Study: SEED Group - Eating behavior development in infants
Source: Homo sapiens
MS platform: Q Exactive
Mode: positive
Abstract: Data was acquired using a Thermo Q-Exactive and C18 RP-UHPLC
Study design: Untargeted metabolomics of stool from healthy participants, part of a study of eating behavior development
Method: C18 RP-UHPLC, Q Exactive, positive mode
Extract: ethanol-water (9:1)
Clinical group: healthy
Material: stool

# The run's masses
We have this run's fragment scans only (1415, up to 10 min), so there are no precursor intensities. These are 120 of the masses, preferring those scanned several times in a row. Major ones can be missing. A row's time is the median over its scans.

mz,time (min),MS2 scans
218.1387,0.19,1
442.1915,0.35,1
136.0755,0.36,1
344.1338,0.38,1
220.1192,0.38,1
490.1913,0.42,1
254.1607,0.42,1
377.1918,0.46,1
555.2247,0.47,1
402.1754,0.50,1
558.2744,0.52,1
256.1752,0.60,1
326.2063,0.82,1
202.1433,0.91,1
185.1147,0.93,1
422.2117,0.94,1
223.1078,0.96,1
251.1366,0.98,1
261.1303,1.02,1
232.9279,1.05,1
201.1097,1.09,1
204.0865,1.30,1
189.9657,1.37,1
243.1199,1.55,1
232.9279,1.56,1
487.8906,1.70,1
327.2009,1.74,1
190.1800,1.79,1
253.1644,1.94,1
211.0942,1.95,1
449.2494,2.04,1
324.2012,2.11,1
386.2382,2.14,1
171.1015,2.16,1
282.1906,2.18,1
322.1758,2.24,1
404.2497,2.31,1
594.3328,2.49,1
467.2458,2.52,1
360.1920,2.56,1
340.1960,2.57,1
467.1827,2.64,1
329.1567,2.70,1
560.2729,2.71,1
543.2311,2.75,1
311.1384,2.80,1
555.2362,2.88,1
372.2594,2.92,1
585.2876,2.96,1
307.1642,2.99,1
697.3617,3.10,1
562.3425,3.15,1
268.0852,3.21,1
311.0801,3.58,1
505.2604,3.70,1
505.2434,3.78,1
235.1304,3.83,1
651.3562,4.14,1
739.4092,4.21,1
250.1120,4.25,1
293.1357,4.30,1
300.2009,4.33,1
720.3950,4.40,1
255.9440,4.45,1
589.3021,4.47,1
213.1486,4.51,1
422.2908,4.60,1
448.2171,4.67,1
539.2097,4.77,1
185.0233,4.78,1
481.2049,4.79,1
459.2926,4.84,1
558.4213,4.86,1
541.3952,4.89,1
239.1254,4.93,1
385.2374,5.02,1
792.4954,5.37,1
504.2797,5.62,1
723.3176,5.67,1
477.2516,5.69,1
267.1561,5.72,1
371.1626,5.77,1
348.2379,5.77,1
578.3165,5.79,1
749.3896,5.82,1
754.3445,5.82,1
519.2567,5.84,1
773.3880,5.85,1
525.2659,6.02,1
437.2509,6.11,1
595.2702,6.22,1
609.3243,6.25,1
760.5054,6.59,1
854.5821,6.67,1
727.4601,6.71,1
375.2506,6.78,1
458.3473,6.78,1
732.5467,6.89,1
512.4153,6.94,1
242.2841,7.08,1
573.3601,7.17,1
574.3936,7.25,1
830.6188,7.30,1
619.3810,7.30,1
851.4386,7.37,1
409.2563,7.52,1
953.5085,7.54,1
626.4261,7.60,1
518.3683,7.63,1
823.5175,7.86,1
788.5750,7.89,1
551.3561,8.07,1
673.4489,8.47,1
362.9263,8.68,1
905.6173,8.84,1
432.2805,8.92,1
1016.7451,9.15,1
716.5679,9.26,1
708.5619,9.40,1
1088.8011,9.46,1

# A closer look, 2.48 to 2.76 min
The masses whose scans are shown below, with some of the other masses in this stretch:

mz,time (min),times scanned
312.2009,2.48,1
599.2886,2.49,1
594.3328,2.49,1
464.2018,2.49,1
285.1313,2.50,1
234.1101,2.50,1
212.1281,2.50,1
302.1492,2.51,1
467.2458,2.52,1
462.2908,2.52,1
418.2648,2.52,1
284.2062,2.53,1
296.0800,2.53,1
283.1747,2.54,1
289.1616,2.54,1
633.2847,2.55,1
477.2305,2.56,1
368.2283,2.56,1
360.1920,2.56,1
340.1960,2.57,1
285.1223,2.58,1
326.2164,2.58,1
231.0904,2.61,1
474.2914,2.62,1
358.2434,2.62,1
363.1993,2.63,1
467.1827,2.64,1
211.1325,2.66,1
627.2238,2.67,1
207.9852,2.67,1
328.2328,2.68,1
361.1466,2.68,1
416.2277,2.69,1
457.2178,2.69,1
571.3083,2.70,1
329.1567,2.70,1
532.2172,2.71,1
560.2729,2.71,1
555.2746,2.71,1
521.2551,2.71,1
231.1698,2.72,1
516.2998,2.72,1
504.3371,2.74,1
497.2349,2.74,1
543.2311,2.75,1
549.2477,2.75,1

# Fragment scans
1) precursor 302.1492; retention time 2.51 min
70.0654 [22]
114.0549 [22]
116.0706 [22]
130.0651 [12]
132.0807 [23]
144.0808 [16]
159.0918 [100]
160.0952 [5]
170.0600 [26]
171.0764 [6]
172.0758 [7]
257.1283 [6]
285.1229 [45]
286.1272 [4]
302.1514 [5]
Formula C16H19N3O3, ion [M+H]+. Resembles trp-pro (NC(Cc1c[nH]c2ccccc12)C(=O)N1CCCC1C(=O)O) but not peak for peak; possibly an isomer.
Fragment ions:
m/z 132.0807 C9H10N+
m/z 144.0808 C10H10N+
m/z 159.0918 C10H11N2+
m/z 170.0600 C11H8NO+
m/z 257.1283 C15H17N2O2+ (CH3NO lost)
m/z 285.1229 C16H17N2O3+ (NH3 lost)
m/z 302.1514 C16H20N3O3+ precursor

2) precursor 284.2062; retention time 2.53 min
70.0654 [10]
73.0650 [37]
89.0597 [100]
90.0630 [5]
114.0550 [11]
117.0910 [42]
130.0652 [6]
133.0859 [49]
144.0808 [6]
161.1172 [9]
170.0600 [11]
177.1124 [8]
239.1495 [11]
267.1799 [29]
[M+NH4]+ of C12H26O6; best candidate, uncertain: 3,6,9,12,15-Pentaoxaheptadecan-1-ol, CCOCCOCCOCCOCCOCCO. (p = 0.60). Class: Organooxygen compounds.
Fragment ions:
m/z 73.0650 C4H9O+
m/z 89.0597 C4H9O2+
m/z 117.0910 C6H13O2+
m/z 239.1495 C10H23O6+ (C2H7N lost)
m/z 267.1799 C12H27O6+ (NH3 lost)
Chance of each structure for C12H26O6 [M+NH4]+:
3,6,9,12,15-Pentaoxaheptadecan-1-ol, CCOCCOCCOCCOCCOCCO 0.60
something else 0.40

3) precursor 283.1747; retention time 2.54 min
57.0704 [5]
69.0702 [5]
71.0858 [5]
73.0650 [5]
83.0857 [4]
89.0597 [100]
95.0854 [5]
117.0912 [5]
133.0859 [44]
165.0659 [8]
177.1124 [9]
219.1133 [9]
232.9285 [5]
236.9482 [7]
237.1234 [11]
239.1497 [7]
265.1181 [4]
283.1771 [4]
[M+H]+ of C12H26O7; best candidate, uncertain: Hexaethylene glycol, OCCOCCOCCOCCOCCOCCO. (p = 0.58).
Fragment ions:
m/z 57.0704 C4H9+
m/z 69.0702 C5H9+
m/z 71.0858 C5H11+
m/z 73.0650 C4H9O+
m/z 83.0857 C6H11+
m/z 89.0597 C4H9O2+
m/z 95.0854 C7H11+
m/z 117.0912 C6H13O2+
m/z 177.1124 C8H17O4+
m/z 239.1497 C10H23O6+ (C2H4O lost)
m/z 283.1771 C12H27O7+ precursor
Chance of each structure for C12H26O7 [M+H]+:
Hexaethylene glycol, OCCOCCOCCOCCOCCOCCO 0.58
something else 0.42

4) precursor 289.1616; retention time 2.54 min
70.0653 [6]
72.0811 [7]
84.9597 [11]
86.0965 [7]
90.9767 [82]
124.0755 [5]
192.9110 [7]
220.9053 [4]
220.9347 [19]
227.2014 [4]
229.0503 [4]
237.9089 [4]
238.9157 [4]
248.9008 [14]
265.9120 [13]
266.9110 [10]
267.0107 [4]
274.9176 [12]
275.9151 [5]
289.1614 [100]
Appears at about the same time as scan 2, and the two masses fit one molecule, C12H26O6, as [M+NH4]+ there and [M+Na]+ here. The ion is then C12H26NaO6+.

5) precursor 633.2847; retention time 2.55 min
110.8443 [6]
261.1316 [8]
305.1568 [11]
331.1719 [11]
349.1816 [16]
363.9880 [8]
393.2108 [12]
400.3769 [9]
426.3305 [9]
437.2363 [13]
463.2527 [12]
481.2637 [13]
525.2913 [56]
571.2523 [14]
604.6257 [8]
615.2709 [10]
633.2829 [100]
Best ion formula, uncertain: C27H42N6NaO10+. Another ion of the same compound would help confirm this. (p = 0.80).
Fragment ions:
m/z 481.2637 C21H38N4NaO7+
m/z 633.2829 C27H42N6NaO10+ precursor

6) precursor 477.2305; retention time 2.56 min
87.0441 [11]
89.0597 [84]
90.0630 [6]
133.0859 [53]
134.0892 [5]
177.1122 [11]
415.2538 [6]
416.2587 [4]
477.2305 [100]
Best ion formula, uncertain: C21H34N4NaO7+. Another ion of the same compound would help confirm this. (p = 0.60).
Fragment ions:
m/z 87.0441 C4H7O2+
m/z 89.0597 C4H9O2+
m/z 177.1122 C8H17O4+
m/z 477.2305 C21H34N4NaO7+ precursor

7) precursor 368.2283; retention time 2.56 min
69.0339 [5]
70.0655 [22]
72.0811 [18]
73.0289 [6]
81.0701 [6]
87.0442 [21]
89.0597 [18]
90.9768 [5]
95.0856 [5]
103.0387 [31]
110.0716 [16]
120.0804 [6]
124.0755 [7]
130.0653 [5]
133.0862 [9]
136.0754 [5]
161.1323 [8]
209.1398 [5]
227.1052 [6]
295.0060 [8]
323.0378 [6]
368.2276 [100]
Best ion formula, uncertain: C17H30N5O4+. This scan alone may not settle the call. (p = 0.79).
Fragment ions:
m/z 69.0339 C4H5O+
m/z 70.0655 C4H8N+
m/z 72.0811 C4H10N+
m/z 73.0289 C3H5O2+
m/z 81.0701 C6H9+
m/z 87.0442 C4H7O2+
m/z 95.0856 C7H11+
m/z 103.0387 C4H7O3+
m/z 110.0716 C5H8N3+
m/z 120.0804 C8H10N+
m/z 124.0755 C7H10NO+
m/z 130.0653 C9H8N+
m/z 136.0754 C8H10NO+
m/z 161.1323 C12H17+
m/z 209.1398 C10H17N4O+
m/z 368.2276 C17H30N5O4+ precursor
Chance of each structure for C17H29N5O4 [M+H]+:
CCC(C)C(NC(=O)C(N)Cc1cnc[nH]1)C(=O)NC(C(=O)O)C(C)C 0.07
CC(C)CC(N)C(=O)NC(Cc1cnc[nH]1)C(=O)NC(C(=O)O)C(C)C 0.05
something else 0.88

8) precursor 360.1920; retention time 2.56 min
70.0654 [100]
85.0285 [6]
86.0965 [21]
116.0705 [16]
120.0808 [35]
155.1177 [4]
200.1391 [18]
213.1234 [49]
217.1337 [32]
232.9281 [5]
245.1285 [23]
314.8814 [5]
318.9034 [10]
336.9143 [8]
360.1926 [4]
[M+H]+ of C19H25N3O4; probably Phe-Pro-Pro, NC(Cc1ccccc1)C(=O)N1CCCC1C(=O)N1CCCC1C(=O)O or a near isomer. (p = 0.72). Class: Polypeptides.
Fragment ions:
m/z 70.0654 C4H8N+
m/z 85.0285 C4H5O2+
m/z 86.0965 C5H12N+
m/z 116.0705 C5H10NO2+
m/z 120.0808 C8H10N+
m/z 155.1177 C8H15N2O+
m/z 200.1391 C9H18N3O2+
m/z 213.1234 C10H17N2O3+
m/z 217.1337 C13H17N2O+
m/z 245.1285 C14H17N2O2+
m/z 360.1926 C19H26N3O4+ precursor

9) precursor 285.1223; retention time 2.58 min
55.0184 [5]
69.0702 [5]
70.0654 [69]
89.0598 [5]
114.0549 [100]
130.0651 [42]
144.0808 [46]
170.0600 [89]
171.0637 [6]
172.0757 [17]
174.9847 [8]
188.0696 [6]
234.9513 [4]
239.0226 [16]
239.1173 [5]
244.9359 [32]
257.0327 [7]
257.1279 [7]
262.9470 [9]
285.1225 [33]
Appears at about the same time as scan 1, and together they fit one molecule, C16H19N3O3, as [M+H]+ there and [M+H-NH3]+ here. The ion is then C16H17N2O3+.
Fragment ions:
m/z 55.0184 C3H3O+
m/z 69.0702 C5H9+
m/z 70.0654 C4H8N+
m/z 114.0549 C5H8NO2+
m/z 130.0651 C9H8N+
m/z 144.0808 C10H10N+
m/z 170.0600 C11H8NO+
m/z 172.0757 C11H10NO+
m/z 239.1173 C15H15N2O+ (CH2O2 lost)
m/z 257.1279 C15H17N2O2+ (CO lost)
m/z 285.1225 C16H17N2O3+ precursor
Chance of each structure for C16H18N2O4 [M+H-H2O]+:
O=C(O)C1CCCN1C(=O)C(O)Cc1c[nH]c2ccccc12 (in silico) 0.13
something else 0.87

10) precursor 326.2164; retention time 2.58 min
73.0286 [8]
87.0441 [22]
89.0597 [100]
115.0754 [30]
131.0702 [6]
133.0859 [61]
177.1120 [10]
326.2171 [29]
Ion C14H32NO7+, likely [M+NH4]+ of C14H28O7; structure open. (p = 0.92).
Fragment ions:
m/z 73.0286 C3H5O2+
m/z 87.0441 C4H7O2+
m/z 89.0597 C4H9O2+
m/z 115.0754 C6H11O2+
m/z 131.0702 C6H11O3+
m/z 177.1120 C8H17O4+
m/z 326.2171 C14H32NO7+ precursor
Chance of each structure:
21-Crown-7, C1COCCOCCOCCOCCOCCOCCO1 as [M+NH4]+ 0.45
C=COCCOCCOCCOCCOCCOCCO as [M+NH4]+ 0.12
2-methyl-1,3,6,9,12,15,18-heptaoxacycloicosane, CC1OCCOCCOCCOCCOCCOCCO1 as [M+NH4]+ 0.07
NCCOCCOCCOCCOCCOCCOCCO as [M+H]+ 0.03
something else 0.33

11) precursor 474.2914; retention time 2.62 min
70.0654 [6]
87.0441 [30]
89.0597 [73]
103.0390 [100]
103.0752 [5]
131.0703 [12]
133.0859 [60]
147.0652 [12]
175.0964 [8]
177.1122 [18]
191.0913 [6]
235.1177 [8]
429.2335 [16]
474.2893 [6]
Ion C20H44NO11+, likely [M+NH4]+ of C20H40O11; structure open. (p = 0.98).
Fragment ions:
m/z 87.0441 C4H7O2+
m/z 89.0597 C4H9O2+
m/z 103.0390 C4H7O3+
m/z 103.0752 C5H11O2+
m/z 131.0703 C6H11O3+
m/z 147.0652 C6H11O4+
m/z 175.0964 C8H15O4+
m/z 177.1122 C8H17O4+
m/z 191.0913 C8H15O5+
m/z 235.1177 C10H19O6+
m/z 429.2335 C18H37O11+ (C2H7N lost)
m/z 474.2893 C20H44NO11+ precursor
Chance of each structure for C20H40O11 [M+NH4]+:
CCOC(=O)COCCOCCOCCOCCOCCOCCOCCOCCO (in silico) 0.19
something else 0.81

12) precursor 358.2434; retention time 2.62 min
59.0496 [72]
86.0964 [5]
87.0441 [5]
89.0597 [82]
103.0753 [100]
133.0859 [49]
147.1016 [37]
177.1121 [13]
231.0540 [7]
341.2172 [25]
Likely COCCOCCOCCOCCOCCOCCOCCO (C15H32O8, [M+NH4]+). (p = 0.75). Class: Organooxygen compounds.
Fragment ions:
m/z 59.0496 C3H7O+
m/z 87.0441 C4H7O2+
m/z 89.0597 C4H9O2+
m/z 103.0753 C5H11O2+ (*CCOCCOC)
m/z 147.1016 C7H15O3+ (*CCOCCOCCOC)
m/z 177.1121 C8H17O4+
m/z 341.2172 C15H33O8+ (NH3 lost)
Chance of each structure for C15H32O8 [M+NH4]+:
COCCOCCOCCOCCOCCOCCOCCO 0.75
something else 0.25

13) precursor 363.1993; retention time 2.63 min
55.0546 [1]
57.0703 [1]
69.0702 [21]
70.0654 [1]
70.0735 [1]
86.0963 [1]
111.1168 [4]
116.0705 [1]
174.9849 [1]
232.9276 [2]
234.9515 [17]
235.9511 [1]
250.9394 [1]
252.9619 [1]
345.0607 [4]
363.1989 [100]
Elutes with scan 12, and the two masses fit one molecule, C15H32O8, as [M+NH4]+ there and [M+Na]+ here. Without that clue: Best ion formula, uncertain: C16H28N4NaO4+. Another ion of the same compound would help confirm this. (p = 0.73).
Fragment ions:
m/z 55.0546 C4H7+
m/z 57.0703 C4H9+
m/z 69.0702 C5H9+
m/z 70.0654 C4H8N+
m/z 86.0963 C5H12N+
m/z 111.1168 C8H15+
m/z 116.0705 C5H10NO2+
m/z 363.1989 C16H28N4NaO4+ precursor

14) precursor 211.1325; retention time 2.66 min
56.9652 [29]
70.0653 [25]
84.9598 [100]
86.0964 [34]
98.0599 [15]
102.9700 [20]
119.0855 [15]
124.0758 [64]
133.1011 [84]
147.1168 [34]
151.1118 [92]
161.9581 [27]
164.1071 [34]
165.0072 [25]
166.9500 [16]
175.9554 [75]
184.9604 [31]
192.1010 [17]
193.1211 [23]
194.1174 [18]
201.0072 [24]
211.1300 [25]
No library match. No formula scored well. Neutral losses: H2O to 193.1211, C2H4O2 to 151.1118, CH2O2 + H2O to 147.1168. Fragments with one fitting formula: 164.1071 C10H14NO+, 151.1118 C10H15O+, 147.1168 C11H15+, 119.0855 C9H11+, 86.0964 C5H12N+.

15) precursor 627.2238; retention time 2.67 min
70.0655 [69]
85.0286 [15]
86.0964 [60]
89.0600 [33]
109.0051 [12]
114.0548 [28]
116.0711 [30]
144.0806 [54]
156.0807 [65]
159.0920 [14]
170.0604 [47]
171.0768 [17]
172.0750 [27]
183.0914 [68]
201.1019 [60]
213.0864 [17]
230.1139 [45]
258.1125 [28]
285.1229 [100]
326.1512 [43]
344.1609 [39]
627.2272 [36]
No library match. Tentative formulas, best first: C24H39N2O17+, score 0.72. Assuming C24H39N2O17+: fragment formulas: 285.1229 C16H17N2O3+, 258.1125 C15H16NO3+, 213.0864 C9H13N2O4+, 201.1019 C12H13N2O+, 183.0914 C12H11N2+, 172.0750 C11H10NO+, 171.0768 C7H11N2O3+, 170.0604 C11H8NO+, 159.0920 C10H11N2+, 156.0807 C11H10N+, 144.0806 C10H10N+, 116.0711 C5H10NO2+, 114.0548 C5H8NO2+, 89.0600 C4H9O2+, 86.0964 C5H12N+, 85.0286 C4H5O2+, 70.0655 C4H8N+.

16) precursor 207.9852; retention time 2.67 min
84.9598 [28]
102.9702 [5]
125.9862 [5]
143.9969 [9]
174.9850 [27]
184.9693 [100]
Likely inorganic or metal-containing ion. (p = 0.80)

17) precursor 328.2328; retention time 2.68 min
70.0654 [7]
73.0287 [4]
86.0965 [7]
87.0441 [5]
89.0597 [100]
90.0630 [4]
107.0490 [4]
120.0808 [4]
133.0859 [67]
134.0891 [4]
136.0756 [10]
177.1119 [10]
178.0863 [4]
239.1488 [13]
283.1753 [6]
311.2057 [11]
Ion C14H34NO7+, likely [M+NH4]+ of C14H30O7; structure open. (p = 0.92). Class: Organooxygen compounds.
Fragment ions:
m/z 73.0287 C3H5O2+
m/z 87.0441 C4H7O2+
m/z 89.0597 C4H9O2+
m/z 107.0490 C7H7O+
m/z 177.1119 C8H17O4+
m/z 239.1488 C10H23O6+ (C4H11NO lost)
m/z 283.1753 C12H27O7+ (C2H7N lost)
m/z 311.2057 C14H31O7+ (NH3 lost)
Chance of each structure for C14H30O7 [M+NH4]+:
CCOCCOCCOCCOCCOCCOCCO 0.48
CCC(O)COCCOCCOCCOCCOCCO 0.03
something else 0.49

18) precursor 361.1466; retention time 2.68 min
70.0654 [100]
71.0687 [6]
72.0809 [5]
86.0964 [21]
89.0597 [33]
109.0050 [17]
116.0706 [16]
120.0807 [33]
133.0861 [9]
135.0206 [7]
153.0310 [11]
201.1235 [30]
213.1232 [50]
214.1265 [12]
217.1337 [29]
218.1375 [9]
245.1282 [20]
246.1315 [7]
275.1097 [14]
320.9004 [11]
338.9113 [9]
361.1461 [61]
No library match. No formula scored well. Fragments with one fitting formula: 120.0807 C8H10N+, 116.0706 C5H10NO2+, 89.0597 C4H9O2+, 86.0964 C5H12N+, 70.0654 C4H8N+.

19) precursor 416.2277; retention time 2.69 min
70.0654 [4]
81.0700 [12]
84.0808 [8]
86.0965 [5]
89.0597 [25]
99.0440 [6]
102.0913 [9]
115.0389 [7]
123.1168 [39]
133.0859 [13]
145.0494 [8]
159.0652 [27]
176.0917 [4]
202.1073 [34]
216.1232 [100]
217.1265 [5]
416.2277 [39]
Ion C20H34NO8+, likely [M+H]+ of C20H33NO8; structure open. (p = 0.96).
Fragment ions:
m/z 70.0654 C4H8N+
m/z 81.0700 C6H9+
m/z 84.0808 C5H10N+
m/z 86.0965 C5H12N+
m/z 89.0597 C4H9O2+
m/z 99.0440 C5H7O2+
m/z 102.0913 C5H12NO+
m/z 115.0389 C5H7O3+
m/z 123.1168 C9H15+
m/z 145.0494 C6H9O4+
m/z 159.0652 C7H11O4+
m/z 176.0917 C7H14NO4+
m/z 202.1073 C9H16NO4+
m/z 216.1232 C10H18NO4+
m/z 416.2277 C20H34NO8+ precursor

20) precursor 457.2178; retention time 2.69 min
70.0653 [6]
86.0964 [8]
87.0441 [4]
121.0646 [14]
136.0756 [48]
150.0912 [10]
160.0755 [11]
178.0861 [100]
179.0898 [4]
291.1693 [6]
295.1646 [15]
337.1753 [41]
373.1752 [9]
Ion C21H33N2O9+, likely [M+H]+ of C21H32N2O9; structure open. (p = 0.79).
Fragment ions:
m/z 70.0653 C4H8N+
m/z 86.0964 C5H12N+
m/z 87.0441 C4H7O2+
m/z 121.0646 C8H9O+
m/z 136.0756 C8H10NO+
m/z 150.0912 C9H12NO+
m/z 160.0755 C10H10NO+
m/z 178.0861 C10H12NO2+
m/z 291.1693 C16H23N2O3+
m/z 295.1646 C15H23N2O4+
m/z 337.1753 C17H25N2O5+
m/z 373.1752 C20H25N2O5+

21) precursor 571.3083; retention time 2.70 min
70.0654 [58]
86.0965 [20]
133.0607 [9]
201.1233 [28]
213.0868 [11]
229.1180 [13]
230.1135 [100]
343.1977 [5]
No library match. No formula scored well. Fragments with one fitting formula: 86.0965 C5H12N+, 70.0654 C4H8N+.

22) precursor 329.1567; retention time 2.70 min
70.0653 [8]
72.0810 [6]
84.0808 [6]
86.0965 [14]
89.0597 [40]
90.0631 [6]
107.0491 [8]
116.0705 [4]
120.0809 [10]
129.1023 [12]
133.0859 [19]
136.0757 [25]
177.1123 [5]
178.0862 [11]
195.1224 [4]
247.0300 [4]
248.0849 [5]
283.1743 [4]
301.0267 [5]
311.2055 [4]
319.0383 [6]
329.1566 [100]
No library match. Tentative formulas, best first: C12H21N6O5+, score 0.24. Fragments with one fitting formula: 136.0757 C8H10NO+, 129.1023 C6H13N2O+, 120.0809 C8H10N+, 116.0705 C5H10NO2+, 107.0491 C7H7O+, 89.0597 C4H9O2+, 86.0965 C5H12N+, 84.0808 C5H10N+, 72.0810 C4H10N+, 70.0653 C4H8N+.

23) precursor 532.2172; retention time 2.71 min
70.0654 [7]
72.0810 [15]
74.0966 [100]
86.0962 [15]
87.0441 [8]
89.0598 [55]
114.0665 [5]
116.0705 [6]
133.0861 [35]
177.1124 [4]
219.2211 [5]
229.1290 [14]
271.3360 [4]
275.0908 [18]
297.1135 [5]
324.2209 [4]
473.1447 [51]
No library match. No formula scored well. Neutral losses: C3H9N to 473.1447. Fragments with one fitting formula: 116.0705 C5H10NO2+, 89.0598 C4H9O2+, 87.0441 C4H7O2+, 86.0962 C5H12N+, 74.0966 C4H12N+, 72.0810 C4H10N+, 70.0654 C4H8N+.

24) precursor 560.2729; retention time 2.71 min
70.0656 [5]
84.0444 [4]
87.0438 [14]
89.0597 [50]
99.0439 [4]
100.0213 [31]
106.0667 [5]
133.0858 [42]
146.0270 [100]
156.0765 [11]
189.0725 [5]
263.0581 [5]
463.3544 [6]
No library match. No formula scored well. Fragments with one fitting formula: 156.0765 C6H10N3O2+, 89.0597 C4H9O2+, 87.0438 C4H7O2+, 70.0656 C4H8N+.

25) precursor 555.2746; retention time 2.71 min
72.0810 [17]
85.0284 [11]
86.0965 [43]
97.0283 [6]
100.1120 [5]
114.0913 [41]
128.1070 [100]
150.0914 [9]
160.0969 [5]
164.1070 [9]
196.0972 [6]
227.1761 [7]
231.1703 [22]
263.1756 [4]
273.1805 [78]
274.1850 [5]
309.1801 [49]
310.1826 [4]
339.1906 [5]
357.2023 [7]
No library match. No formula scored well. Neutral losses: C12H20O10 to 231.1703. Fragments with one fitting formula: 164.1070 C10H14NO+, 160.0969 C7H14NO3+, 150.0914 C9H12NO+, 128.1070 C7H14NO+, 114.0913 C6H12NO+, 100.1120 C6H14N+, 97.0283 C5H5O2+, 86.0965 C5H12N+, 85.0284 C4H5O2+, 72.0810 C4H10N+.

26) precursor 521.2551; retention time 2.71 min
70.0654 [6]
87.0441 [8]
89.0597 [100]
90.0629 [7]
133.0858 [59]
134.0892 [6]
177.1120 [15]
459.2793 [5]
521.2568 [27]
Ion C22H42NaO12+, likely [M+Na]+ of C22H42O12; structure open. Another ion of the same compound would help confirm this. (p = 0.72).
Fragment ions:
m/z 87.0441 C4H7O2+
m/z 89.0597 C4H9O2+
m/z 177.1120 C8H17O4+
m/z 521.2568 C22H42NaO12+ precursor

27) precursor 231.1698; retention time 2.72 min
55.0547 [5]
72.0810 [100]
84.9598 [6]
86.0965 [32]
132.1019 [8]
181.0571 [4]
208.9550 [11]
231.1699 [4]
The ion is C11H23N2O3+. (p = 1.00). Class: Carboxylic acids and derivatives.
Fragment ions:
m/z 55.0547 C4H7+
m/z 72.0810 C4H10N+
m/z 86.0965 C5H12N+
m/z 132.1019 C6H14NO2+ (C5H9NO lost)
m/z 231.1699 C11H23N2O3+ precursor

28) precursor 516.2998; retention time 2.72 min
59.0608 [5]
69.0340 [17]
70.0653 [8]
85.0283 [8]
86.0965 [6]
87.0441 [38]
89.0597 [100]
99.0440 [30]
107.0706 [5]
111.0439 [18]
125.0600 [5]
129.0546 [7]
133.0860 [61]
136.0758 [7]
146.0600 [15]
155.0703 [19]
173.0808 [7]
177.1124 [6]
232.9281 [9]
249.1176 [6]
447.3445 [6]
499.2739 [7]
Elutes with scan 26, and together they fit one molecule, C22H42O12, as [M+Na]+ there and [M+NH4]+ here. The ion is then C22H46NO12+.
Fragment ions:
m/z 69.0340 C4H5O+
m/z 85.0283 C4H5O2+
m/z 87.0441 C4H7O2+
m/z 89.0597 C4H9O2+
m/z 99.0440 C5H7O2+
m/z 107.0706 C4H11O3+
m/z 111.0439 C6H7O2+
m/z 125.0600 C7H9O2+
m/z 129.0546 C6H9O3+
m/z 155.0703 C8H11O3+
m/z 173.0808 C8H13O4+
m/z 177.1124 C8H17O4+
m/z 499.2739 C22H43O12+ (NH3 lost)
Chance of each structure for C22H42O12 [M+NH4]+:
OCCOCCOCCOCCOC1COC2C(OCCOCCOCCOCCO)COC12 0.28
O=C(CCCCC(=O)OCCOCCOCCOCCO)OCCOCCOCCOCCO 0.06
OCCOCCOCCOCCOCCOC1COC2C(OCCOCCOCCO)COC12 (in silico) 0.03
something else 0.63

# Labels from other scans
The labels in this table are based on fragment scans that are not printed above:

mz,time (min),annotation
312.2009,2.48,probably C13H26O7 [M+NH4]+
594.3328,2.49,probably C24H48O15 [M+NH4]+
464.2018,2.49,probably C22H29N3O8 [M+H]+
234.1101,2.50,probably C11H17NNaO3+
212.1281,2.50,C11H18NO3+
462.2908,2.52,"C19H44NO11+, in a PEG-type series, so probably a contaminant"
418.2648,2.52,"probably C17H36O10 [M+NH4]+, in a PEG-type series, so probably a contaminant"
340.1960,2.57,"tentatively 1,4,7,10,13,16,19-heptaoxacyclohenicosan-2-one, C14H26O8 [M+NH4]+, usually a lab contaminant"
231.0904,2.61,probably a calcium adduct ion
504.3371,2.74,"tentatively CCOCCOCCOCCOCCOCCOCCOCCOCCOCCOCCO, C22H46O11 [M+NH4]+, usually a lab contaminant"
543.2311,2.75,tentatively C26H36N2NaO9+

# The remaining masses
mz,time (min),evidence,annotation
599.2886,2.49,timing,probably [M+Na]+ of the molecule that gives 594.3328 (C24H48O15)
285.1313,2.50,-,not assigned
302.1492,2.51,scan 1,"tentatively trp-pro or an isomer, C16H19N3O3 [M+H]+"
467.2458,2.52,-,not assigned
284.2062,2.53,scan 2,"tentatively 3,6,9,12,15-Pentaoxaheptadecan-1-ol, C12H26O6 [M+NH4]+, usually a lab contaminant"
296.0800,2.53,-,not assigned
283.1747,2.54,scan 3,"tentatively Hexaethylene glycol, C12H26O7 [M+H]+, usually a lab contaminant"
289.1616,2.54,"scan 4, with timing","probably [M+Na]+ of the molecule that gives 284.2062 (tentatively 3,6,9,12,15-Pentaoxaheptadecan-1-ol), usually a lab contaminant"
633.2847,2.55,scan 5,tentatively C27H42N6NaO10+
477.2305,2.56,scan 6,tentatively C21H34N4NaO7+
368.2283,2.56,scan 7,tentatively C17H30N5O4+
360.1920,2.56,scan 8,"likely Phe-Pro-Pro or an isomer, C19H25N3O4 [M+H]+"
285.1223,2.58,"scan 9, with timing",probably [M+H-NH3]+ of the molecule that gives 302.1492 (tentatively trp-pro or an isomer)
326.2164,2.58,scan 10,probably C14H28O7 [M+NH4]+
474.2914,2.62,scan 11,probably C20H40O11 [M+NH4]+
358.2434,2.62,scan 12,"likely COCCOCCOCCOCCOCCOCCOCCO, C15H32O8 [M+NH4]+, usually a lab contaminant"
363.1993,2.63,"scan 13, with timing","tentatively C16H28N4NaO4+, though it may just be [M+Na]+ of the molecule that gives 358.2434 (likely COCCOCCOCCOCCOCCOCCOCCO), usually a lab contaminant"
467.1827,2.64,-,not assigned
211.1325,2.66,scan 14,not assigned
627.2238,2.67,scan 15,not assigned
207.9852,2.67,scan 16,probably an inorganic or metal-containing ion
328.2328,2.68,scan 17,probably C14H30O7 [M+NH4]+
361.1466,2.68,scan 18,not assigned
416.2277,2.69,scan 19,probably C20H33NO8 [M+H]+
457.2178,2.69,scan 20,probably C21H32N2O9 [M+H]+
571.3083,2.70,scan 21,not assigned
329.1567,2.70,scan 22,not assigned
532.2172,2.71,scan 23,not assigned
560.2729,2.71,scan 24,not assigned
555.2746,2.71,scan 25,not assigned
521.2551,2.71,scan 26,probably C22H42O12 [M+Na]+
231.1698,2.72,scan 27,C11H23N2O3+
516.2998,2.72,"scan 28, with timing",probably [M+NH4]+ of the molecule that gives 521.2551 (C22H42O12)
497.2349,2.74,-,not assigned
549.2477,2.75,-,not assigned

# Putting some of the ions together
- At 2.49 min, 2 masses probably come from one molecule, C24H48O15: 594.3328 [M+NH4]+ and 599.2886 [M+Na]+.
- At 2.51 min, 2 masses probably come from one molecule, tentatively trp-pro or an isomer (C16H19N3O3): 302.1492 [M+H]+ and 285.1223 [M+H-NH3]+.
- At 2.53 min, 2 masses probably come from one molecule, tentatively 3,6,9,12,15-Pentaoxaheptadecan-1-ol (C12H26O6), usually a lab contaminant: 284.2062 [M+NH4]+ and 289.1616 [M+Na]+.
- At 2.71 min, 2 masses probably come from one molecule, C22H42O12: 521.2551 [M+Na]+ and 516.2998 [M+NH4]+.